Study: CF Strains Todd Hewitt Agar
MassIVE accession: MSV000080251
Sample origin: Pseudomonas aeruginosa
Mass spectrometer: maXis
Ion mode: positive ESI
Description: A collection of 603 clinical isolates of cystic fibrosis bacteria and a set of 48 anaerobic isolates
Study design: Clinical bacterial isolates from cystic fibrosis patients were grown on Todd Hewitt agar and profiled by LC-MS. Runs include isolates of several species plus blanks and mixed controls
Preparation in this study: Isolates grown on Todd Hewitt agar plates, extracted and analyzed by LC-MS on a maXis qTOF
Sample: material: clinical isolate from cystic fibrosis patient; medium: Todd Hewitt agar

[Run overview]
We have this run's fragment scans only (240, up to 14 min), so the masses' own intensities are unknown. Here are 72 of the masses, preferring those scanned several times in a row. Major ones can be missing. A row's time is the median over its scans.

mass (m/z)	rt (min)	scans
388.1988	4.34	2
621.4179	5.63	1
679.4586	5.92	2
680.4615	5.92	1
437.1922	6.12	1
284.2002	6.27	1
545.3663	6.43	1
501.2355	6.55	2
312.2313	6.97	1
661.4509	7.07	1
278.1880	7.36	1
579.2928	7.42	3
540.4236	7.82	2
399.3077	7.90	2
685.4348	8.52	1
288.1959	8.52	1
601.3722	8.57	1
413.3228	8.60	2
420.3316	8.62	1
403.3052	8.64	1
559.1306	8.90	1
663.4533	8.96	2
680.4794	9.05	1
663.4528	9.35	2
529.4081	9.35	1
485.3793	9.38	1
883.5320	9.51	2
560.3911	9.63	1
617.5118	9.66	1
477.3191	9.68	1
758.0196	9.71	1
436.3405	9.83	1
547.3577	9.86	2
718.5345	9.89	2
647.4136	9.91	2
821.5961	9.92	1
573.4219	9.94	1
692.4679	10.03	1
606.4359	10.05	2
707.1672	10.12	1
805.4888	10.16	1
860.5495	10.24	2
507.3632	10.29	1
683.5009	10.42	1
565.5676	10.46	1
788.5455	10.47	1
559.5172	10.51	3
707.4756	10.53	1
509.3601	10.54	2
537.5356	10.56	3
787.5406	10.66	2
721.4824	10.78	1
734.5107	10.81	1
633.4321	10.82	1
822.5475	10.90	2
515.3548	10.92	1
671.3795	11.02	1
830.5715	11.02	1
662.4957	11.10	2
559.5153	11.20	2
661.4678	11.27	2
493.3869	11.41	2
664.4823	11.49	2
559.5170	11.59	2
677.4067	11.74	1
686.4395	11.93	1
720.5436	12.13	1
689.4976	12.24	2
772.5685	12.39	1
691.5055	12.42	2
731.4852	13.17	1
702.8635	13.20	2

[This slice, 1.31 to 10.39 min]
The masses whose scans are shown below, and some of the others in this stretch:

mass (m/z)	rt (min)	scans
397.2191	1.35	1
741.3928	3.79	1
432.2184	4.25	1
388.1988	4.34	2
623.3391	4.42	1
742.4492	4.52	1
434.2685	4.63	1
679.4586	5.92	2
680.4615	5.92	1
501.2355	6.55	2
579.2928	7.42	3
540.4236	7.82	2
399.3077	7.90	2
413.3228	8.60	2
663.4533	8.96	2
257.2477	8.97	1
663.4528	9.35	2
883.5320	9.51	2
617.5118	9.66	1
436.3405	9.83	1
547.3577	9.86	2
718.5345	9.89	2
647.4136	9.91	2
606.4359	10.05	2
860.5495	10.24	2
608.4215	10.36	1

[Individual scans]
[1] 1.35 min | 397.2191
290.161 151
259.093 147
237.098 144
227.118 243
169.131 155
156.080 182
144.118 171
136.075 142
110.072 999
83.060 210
Low-mass fragments fit 156.080 C11H10N+, 83.060 C4H7N2+. Formula: undetermined. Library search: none.

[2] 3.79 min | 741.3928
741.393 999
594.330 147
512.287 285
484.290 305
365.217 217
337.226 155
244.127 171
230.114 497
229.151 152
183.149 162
C36H53N8O9+; most likely C36H52N8O9 as [M+H]+. No structure assigned.
Ranked candidates for C36H52N8O9 [M+H]+: CCC(C)C(NC(=O)C1CCCN1C(=O)CNC(=O)C1CCCN1C(=O)C(N)Cc1ccccc1)C(=O)N1CCCC1C(=O)NC(CC(N)=O)C(=O)O, p=0.54; CC(C)CC(NC(=O)C1CCCN1C(=O)CNC(=O)C1CCCN1C(=O)C(N)Cc1ccccc1)C(=O)N1CCCC1C(=O)NC(CC(N)=O)C(=O)O (in silico), p=0.03; other, p=0.43
Annotated peaks: 741.393 = C36H53N8O9+ (precursor); 337.226 = C22H29N2O+; 183.149 = C10H19N2O+

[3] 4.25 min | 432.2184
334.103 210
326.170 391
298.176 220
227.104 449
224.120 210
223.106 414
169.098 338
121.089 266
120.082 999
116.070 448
Low-mass fragments fit 120.082 C8H10N+, 116.070 C5H10NO2+. Formula: undetermined. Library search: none.

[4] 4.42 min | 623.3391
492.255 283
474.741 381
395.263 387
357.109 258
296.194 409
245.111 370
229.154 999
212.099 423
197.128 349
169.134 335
Ion formula probably C29H47N6O9+. The call may need more than this one scan.
Annotated peaks: 245.111 = C10H17N2O5+; 229.154 = C11H21N2O3+; 197.128 = C10H17N2O2+; 169.134 = C9H17N2O+

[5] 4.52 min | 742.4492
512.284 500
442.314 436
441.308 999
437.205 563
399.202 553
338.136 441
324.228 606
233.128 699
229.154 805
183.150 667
Ion formula probably C38H60N7O8+.
Ranked candidates for C38H59N7O8 [M+H]+: CCC(C)C(NC(=O)C(NC(=O)C1CCCN1C(=O)C(Cc1ccccc1)NC(=O)C1CCCN1C(=O)CN)C(C)CC)C(=O)NC(C(=O)O)C(C)C, p=0.38; CCC(C)C(NC(=O)C1CCCN1C(=O)C(Cc1ccccc1)NC(=O)C1CCCN1C(=O)CN)C(=O)NC(CC(C)C)C(=O)NC(C(=O)O)C(C)C, p=0.07; other, p=0.55
Annotated peaks: 324.228 = C17H30N3O3+; 233.128 = C13H17N2O2+; 229.154 = C11H21N2O3+

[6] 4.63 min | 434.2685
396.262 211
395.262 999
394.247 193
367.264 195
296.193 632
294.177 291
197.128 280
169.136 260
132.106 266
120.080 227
Low-mass fragments fit 120.080 C8H10N+. Formula: undetermined. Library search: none.

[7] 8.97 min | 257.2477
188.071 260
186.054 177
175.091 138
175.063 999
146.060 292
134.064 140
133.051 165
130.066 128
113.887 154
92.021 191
Ion formula probably C16H33O2+. Some main peaks are unassigned, so the spectrum may be mixed.

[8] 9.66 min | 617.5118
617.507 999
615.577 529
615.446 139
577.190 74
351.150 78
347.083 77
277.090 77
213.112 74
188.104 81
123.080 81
Ion formula probably C37H70NaO5+.

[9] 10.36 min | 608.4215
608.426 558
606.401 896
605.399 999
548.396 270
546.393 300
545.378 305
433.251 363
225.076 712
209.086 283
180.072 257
Neutral losses: C2H4O2 to 548.396. Formula: undetermined. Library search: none.

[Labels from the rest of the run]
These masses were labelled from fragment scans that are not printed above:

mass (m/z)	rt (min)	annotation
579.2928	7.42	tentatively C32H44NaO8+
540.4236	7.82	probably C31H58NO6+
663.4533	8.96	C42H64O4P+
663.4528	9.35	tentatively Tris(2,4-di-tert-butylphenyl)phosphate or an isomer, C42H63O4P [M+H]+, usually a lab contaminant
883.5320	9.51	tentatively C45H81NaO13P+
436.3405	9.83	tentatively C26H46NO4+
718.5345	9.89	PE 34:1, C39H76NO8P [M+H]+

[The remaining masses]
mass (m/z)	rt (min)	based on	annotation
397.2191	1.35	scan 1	unassigned
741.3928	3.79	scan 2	probably C36H52N8O9 [M+H]+
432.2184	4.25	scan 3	unassigned
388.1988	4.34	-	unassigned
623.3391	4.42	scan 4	tentatively C29H47N6O9+
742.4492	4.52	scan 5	tentatively C38H60N7O8+
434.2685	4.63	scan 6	unassigned
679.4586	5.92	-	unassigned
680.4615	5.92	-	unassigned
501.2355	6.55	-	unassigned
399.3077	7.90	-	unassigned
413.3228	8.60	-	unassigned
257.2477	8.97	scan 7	tentatively C16H33O2+ (the spectrum may be mixed)
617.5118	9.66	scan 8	tentatively C37H70NaO5+
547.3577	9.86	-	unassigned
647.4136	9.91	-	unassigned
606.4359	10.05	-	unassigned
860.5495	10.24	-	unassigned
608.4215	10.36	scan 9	unassigned